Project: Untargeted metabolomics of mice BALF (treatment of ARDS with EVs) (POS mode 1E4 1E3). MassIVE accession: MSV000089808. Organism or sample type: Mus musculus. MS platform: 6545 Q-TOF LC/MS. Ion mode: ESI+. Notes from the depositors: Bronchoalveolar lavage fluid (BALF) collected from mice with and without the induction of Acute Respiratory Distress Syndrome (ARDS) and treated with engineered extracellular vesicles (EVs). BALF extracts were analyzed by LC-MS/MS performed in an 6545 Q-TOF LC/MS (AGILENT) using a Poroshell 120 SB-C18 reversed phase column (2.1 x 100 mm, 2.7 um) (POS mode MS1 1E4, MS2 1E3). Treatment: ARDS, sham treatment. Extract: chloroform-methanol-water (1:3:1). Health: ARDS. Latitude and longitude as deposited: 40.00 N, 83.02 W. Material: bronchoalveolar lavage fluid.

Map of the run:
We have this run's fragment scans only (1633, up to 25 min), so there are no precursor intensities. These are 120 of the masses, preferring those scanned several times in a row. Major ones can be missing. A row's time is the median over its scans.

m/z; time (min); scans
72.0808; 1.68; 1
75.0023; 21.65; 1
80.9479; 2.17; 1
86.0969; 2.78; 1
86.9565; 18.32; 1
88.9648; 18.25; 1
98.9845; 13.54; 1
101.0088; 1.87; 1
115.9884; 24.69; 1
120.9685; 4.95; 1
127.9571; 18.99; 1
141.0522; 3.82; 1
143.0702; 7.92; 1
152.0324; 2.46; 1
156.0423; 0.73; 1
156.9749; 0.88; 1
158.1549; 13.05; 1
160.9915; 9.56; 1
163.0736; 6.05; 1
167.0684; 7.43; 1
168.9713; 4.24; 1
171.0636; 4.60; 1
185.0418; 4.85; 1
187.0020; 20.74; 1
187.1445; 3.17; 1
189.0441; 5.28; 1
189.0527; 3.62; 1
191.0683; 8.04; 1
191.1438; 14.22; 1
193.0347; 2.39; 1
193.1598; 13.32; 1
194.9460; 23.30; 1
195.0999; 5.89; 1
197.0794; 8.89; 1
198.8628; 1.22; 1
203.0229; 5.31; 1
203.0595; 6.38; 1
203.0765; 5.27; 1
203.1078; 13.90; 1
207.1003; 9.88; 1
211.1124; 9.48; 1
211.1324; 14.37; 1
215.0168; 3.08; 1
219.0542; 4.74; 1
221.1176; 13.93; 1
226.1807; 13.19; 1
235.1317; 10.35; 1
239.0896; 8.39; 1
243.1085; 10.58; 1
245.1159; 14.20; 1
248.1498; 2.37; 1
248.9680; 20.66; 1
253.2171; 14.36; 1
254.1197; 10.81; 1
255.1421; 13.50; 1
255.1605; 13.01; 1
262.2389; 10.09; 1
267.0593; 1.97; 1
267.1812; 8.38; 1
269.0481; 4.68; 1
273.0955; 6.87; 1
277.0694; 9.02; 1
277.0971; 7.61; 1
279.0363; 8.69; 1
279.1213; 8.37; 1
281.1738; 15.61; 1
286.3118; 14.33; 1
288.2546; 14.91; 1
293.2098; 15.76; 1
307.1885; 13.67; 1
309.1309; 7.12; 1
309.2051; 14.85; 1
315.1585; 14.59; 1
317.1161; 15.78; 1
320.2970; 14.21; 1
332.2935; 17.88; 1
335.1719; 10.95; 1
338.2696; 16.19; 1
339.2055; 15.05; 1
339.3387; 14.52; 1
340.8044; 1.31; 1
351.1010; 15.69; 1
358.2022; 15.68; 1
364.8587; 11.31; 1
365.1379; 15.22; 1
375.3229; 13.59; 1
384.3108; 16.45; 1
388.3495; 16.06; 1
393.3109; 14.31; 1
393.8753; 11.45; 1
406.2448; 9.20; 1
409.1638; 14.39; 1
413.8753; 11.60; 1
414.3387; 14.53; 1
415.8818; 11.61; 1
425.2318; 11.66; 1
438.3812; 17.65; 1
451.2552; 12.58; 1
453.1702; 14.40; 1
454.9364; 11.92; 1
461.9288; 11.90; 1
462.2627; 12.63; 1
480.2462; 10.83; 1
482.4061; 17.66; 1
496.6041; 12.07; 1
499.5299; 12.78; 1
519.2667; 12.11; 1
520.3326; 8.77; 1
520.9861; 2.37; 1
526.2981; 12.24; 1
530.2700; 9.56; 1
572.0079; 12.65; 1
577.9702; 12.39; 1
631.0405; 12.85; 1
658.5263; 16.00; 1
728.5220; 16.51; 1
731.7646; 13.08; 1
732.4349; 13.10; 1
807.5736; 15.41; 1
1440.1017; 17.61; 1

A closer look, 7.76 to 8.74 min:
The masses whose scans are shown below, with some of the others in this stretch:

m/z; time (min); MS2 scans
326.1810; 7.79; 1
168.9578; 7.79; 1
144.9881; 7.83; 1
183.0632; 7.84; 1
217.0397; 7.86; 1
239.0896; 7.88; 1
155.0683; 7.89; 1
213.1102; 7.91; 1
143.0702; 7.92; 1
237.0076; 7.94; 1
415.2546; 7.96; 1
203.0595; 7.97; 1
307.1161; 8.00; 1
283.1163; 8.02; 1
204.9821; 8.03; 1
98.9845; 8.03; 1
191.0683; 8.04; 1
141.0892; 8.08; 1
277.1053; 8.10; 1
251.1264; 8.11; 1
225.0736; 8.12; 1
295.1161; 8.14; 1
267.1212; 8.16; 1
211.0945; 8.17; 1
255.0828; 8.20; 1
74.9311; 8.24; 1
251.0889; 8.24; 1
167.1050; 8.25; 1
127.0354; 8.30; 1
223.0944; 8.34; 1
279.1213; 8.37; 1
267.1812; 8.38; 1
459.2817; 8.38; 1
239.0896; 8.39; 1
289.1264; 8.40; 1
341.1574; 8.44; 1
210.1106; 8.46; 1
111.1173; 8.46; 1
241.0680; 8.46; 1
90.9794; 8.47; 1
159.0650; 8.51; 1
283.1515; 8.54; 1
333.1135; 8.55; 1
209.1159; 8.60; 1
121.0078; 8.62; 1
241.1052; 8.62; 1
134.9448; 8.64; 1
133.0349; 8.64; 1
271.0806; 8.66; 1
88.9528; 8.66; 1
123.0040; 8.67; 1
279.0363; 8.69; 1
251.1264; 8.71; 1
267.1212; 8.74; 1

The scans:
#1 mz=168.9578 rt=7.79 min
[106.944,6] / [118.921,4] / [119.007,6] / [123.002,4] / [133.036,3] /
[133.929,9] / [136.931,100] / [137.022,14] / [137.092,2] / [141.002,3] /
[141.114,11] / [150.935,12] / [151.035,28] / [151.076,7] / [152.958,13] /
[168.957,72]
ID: Reads as inorganic or metal-containing ion. A better scan would help confirm this. Confidence 0.78.

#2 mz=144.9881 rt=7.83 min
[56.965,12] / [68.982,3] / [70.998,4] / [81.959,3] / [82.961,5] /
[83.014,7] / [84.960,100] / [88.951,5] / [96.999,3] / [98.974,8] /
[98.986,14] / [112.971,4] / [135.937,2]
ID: Reads as inorganic or metal-containing ion. Confidence 0.80.

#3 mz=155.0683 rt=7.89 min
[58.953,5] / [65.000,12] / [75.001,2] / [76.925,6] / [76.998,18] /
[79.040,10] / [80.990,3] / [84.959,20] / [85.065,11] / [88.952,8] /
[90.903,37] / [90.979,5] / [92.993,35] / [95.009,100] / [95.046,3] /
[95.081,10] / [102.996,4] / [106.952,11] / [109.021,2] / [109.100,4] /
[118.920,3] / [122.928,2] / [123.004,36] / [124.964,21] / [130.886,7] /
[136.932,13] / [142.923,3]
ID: Best ion formula, uncertain: C6H12NaO3+. This spectrum alone may not be enough to confirm it. Some main peaks are unassigned, so the spectrum may be mixed.

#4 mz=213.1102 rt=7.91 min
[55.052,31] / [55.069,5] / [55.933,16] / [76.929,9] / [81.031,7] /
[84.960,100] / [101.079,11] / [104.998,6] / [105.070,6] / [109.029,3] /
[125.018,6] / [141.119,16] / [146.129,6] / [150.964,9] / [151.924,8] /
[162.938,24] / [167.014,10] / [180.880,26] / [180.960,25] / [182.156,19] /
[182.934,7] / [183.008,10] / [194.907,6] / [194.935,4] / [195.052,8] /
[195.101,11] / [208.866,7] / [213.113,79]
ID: Formula: undetermined. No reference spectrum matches.

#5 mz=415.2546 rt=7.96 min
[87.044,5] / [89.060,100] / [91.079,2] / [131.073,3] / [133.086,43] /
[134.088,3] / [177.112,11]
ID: Best structure, with high confidence: Nonaethylene glycol, OCCOCCOCCOCCOCCOCCOCCOCCOCCO (C18H38O10, [M+H]+). Confidence 0.91.
Peak assignments: m/z 177.112 C8H17O4+; m/z 133.086 C6H13O3+; m/z 89.060 C4H9O2+; m/z 87.044 C4H7O2+
Possible structures for C18H38O10 [M+H]+ (probability): Nonaethylene glycol, OCCOCCOCCOCCOCCOCCOCCOCCOCCO (91%); something else (9%)

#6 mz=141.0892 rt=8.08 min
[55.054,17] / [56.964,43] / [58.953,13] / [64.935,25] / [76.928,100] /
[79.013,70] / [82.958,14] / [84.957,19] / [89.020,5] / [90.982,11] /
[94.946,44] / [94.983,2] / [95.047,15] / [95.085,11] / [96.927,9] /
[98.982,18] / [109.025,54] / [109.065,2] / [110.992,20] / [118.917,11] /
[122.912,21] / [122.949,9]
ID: Neutral losses: C2H6O to 95.047. Formula: undetermined. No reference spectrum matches.

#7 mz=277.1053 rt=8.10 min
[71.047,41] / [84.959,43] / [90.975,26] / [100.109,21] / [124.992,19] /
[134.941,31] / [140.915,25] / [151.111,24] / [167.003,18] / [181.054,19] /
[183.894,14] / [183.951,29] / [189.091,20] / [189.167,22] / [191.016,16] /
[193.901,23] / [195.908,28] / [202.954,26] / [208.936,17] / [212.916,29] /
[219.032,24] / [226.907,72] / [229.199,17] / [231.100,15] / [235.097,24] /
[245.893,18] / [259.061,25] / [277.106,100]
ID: Neutral losses: CH2O2 to 231.100. Formula: undetermined. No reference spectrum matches.

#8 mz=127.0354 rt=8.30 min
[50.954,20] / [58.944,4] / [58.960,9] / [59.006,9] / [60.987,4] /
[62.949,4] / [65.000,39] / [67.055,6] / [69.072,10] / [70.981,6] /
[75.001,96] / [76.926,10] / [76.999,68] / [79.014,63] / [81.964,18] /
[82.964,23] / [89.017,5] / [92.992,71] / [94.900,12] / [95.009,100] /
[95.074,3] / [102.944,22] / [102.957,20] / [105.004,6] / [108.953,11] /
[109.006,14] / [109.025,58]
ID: Probably not a sample metabolite as such: magnesium adduct ion, MgC3H7N2O2+. Confidence 0.71.

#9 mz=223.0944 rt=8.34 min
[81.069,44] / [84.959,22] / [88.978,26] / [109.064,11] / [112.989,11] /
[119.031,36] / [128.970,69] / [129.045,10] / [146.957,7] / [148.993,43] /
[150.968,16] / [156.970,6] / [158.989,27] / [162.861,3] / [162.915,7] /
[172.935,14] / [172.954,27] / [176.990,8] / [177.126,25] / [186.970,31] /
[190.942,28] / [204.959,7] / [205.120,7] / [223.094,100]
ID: Best ion formula, uncertain: C10H16NaO4+. This spectrum alone may not be enough to confirm it. Some main peaks are unassigned, so the spectrum may be mixed.

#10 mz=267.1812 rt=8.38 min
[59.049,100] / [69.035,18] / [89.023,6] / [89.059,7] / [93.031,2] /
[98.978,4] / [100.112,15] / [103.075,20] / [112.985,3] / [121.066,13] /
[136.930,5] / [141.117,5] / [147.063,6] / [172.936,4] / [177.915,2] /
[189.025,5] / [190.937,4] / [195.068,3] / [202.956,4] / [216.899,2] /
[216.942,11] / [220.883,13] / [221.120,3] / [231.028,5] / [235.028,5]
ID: [M+H]+ of C12H26O6; probably 2,5,8,11,14,17-Hexaoxaoctadecane, COCCOCCOCCOCCOCCOC or a near isomer. Confidence 0.75. Likely class: Organooxygen compounds.
Peak assignments: m/z 103.075 C5H11O2+; m/z 89.059 C4H9O2+; m/z 89.023 C3H5O3+; m/z 59.049 C3H7O+
Possible structures for C12H26O6 [M+H]+ (probability): 2,5,8,11,14,17-Hexaoxaoctadecane, COCCOCCOCCOCCOCCOC (43%); something else (57%)

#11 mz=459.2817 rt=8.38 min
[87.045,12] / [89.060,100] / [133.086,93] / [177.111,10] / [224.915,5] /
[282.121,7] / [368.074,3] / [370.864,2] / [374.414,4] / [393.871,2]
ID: Likely decaethylene glycol, OCCOCCOCCOCCOCCOCCOCCOCCOCCOCCO (C20H42O11, [M+H]+). Confidence 0.90.
Peak assignments: m/z 133.086 C6H13O3+; m/z 89.060 C4H9O2+; m/z 87.045 C4H7O2+
Possible structures for C20H42O11 [M+H]+ (probability): decaethylene glycol, OCCOCCOCCOCCOCCOCCOCCOCCOCCOCCO (90%); something else (10%)

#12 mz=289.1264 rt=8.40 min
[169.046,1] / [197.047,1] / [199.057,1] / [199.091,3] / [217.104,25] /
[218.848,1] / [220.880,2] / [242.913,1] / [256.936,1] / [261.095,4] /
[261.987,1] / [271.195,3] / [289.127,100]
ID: Neutral losses: C2H4 to 261.095. Candidate ion formulas, none certain: C17H21O2S+, score 0.39. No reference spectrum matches.

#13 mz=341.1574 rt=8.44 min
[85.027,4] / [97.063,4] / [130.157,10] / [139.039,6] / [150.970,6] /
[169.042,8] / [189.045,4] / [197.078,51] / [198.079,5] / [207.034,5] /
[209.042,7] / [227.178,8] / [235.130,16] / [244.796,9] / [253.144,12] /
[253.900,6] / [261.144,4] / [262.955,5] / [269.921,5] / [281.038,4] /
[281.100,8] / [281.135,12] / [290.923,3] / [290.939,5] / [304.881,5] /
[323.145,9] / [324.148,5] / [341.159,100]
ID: Neutral losses: H2O to 323.145, C2H4O2 to 281.135. Formula: undetermined. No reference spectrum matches.

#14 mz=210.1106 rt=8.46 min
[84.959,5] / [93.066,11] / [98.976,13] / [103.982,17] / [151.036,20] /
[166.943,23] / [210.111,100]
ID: Best ion formula, uncertain: C9H17NNaO3+. This ion alone may not settle the call.

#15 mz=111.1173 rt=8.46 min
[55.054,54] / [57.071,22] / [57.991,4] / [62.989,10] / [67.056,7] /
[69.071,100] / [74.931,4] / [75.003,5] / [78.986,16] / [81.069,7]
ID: Likely formula C8H16O ([M+H-H2O]+, ion C8H15+). A better scan would help confirm this. Confidence 0.78.
Peak assignments: m/z 69.071 C5H9+; m/z 57.071 C4H9+; m/z 55.054 C4H7+

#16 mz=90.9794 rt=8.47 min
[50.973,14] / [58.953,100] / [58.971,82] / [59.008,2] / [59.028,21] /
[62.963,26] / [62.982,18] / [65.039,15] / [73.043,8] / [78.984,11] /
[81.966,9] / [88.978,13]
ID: Reads as inorganic or metal-containing ion. Confidence 0.80.

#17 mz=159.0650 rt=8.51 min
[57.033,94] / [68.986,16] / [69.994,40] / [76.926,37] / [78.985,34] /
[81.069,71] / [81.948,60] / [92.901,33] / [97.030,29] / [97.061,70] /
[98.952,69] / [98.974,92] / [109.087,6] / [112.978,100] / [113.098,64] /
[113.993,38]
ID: Best ion formula, uncertain: C7H11O4+. A better scan would help confirm this. Some main peaks are unassigned, so the spectrum may be mixed.

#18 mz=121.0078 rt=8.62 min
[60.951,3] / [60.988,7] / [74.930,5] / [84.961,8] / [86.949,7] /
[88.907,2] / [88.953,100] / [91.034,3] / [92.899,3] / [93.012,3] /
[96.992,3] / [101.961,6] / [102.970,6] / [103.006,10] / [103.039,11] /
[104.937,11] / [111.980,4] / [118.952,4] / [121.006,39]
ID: Reads as inorganic or metal-containing ion. Confidence 0.80.

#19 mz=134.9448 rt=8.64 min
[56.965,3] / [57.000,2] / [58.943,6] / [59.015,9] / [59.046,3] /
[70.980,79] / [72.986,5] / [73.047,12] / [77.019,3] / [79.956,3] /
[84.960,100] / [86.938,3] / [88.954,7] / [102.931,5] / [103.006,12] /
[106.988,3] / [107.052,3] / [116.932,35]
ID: Reads as inorganic or metal-containing ion. Confidence 0.80.

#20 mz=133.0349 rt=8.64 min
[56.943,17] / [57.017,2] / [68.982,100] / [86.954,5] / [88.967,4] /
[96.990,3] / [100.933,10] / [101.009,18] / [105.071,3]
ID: Probably not a sample metabolite as such: magnesium adduct ion, MgC3H9O4+. Confidence 0.74.

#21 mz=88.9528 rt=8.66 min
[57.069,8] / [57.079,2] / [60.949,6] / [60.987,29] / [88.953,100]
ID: Reads as inorganic or metal-containing ion. Confidence 0.80.

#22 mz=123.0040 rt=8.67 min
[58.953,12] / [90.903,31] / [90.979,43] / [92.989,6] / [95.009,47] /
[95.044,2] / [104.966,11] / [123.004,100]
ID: Reads as inorganic or metal-containing ion. Confidence 0.80.

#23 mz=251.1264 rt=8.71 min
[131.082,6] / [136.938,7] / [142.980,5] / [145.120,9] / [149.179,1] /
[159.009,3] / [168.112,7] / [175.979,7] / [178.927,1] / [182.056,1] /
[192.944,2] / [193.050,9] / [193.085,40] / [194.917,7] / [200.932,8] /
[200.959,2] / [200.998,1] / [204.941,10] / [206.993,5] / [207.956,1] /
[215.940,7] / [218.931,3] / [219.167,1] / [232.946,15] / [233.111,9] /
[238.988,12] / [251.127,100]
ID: Best ion formula, uncertain: C12H20NaO4+.

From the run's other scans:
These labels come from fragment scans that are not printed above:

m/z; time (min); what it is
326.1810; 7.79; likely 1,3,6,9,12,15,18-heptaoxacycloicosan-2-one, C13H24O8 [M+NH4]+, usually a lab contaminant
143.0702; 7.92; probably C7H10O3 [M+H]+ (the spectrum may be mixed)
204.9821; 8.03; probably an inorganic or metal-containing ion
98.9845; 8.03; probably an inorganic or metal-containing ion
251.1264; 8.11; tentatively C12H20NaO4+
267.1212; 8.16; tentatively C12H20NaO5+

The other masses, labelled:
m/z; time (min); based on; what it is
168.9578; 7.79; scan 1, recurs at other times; probably an inorganic or metal-containing ion (perhaps background, or a peak's tail)
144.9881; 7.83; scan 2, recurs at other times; probably an inorganic or metal-containing ion (perhaps background, or a peak's tail)
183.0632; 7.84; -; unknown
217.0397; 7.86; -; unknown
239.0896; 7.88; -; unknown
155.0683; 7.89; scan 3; tentatively C6H12NaO3+ (the spectrum may be mixed)
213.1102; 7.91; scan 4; unknown
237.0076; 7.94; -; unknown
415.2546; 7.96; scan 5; Nonaethylene glycol, C18H38O10 [M+H]+, usually a lab contaminant
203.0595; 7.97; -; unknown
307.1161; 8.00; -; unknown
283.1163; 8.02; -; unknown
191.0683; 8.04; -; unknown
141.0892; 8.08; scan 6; unknown
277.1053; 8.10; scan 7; unknown
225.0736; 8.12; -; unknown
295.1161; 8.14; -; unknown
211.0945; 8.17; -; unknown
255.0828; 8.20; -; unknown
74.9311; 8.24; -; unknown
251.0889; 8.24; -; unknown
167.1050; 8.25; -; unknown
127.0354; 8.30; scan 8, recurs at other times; probably a magnesium adduct ion (perhaps background, or a peak's tail)
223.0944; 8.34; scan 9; tentatively C10H16NaO4+ (the spectrum may be mixed)
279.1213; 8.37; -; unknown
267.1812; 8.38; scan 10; likely 2,5,8,11,14,17-Hexaoxaoctadecane or an isomer, C12H26O6 [M+H]+, usually a lab contaminant
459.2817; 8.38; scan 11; likely decaethylene glycol, C20H42O11 [M+H]+, usually a lab contaminant
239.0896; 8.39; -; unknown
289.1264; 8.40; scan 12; unknown
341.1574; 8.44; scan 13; unknown
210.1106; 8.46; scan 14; tentatively C9H17NNaO3+
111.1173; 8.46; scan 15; probably C8H16O [M+H-H2O]+
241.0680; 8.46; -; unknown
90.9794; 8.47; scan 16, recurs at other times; probably an inorganic or metal-containing ion (perhaps background, or a peak's tail)
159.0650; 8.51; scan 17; tentatively C7H11O4+ (the spectrum may be mixed)
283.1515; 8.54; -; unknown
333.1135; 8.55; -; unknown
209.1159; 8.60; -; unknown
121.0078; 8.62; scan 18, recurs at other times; probably an inorganic or metal-containing ion (perhaps background, or a peak's tail)
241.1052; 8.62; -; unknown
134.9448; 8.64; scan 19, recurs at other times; probably an inorganic or metal-containing ion (perhaps background, or a peak's tail)
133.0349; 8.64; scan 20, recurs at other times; probably a magnesium adduct ion (perhaps background, or a peak's tail)
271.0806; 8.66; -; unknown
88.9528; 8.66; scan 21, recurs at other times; probably an inorganic or metal-containing ion (perhaps background, or a peak's tail)
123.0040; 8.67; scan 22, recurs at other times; probably an inorganic or metal-containing ion (perhaps background, or a peak's tail)
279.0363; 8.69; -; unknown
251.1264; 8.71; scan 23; tentatively C12H20NaO4+
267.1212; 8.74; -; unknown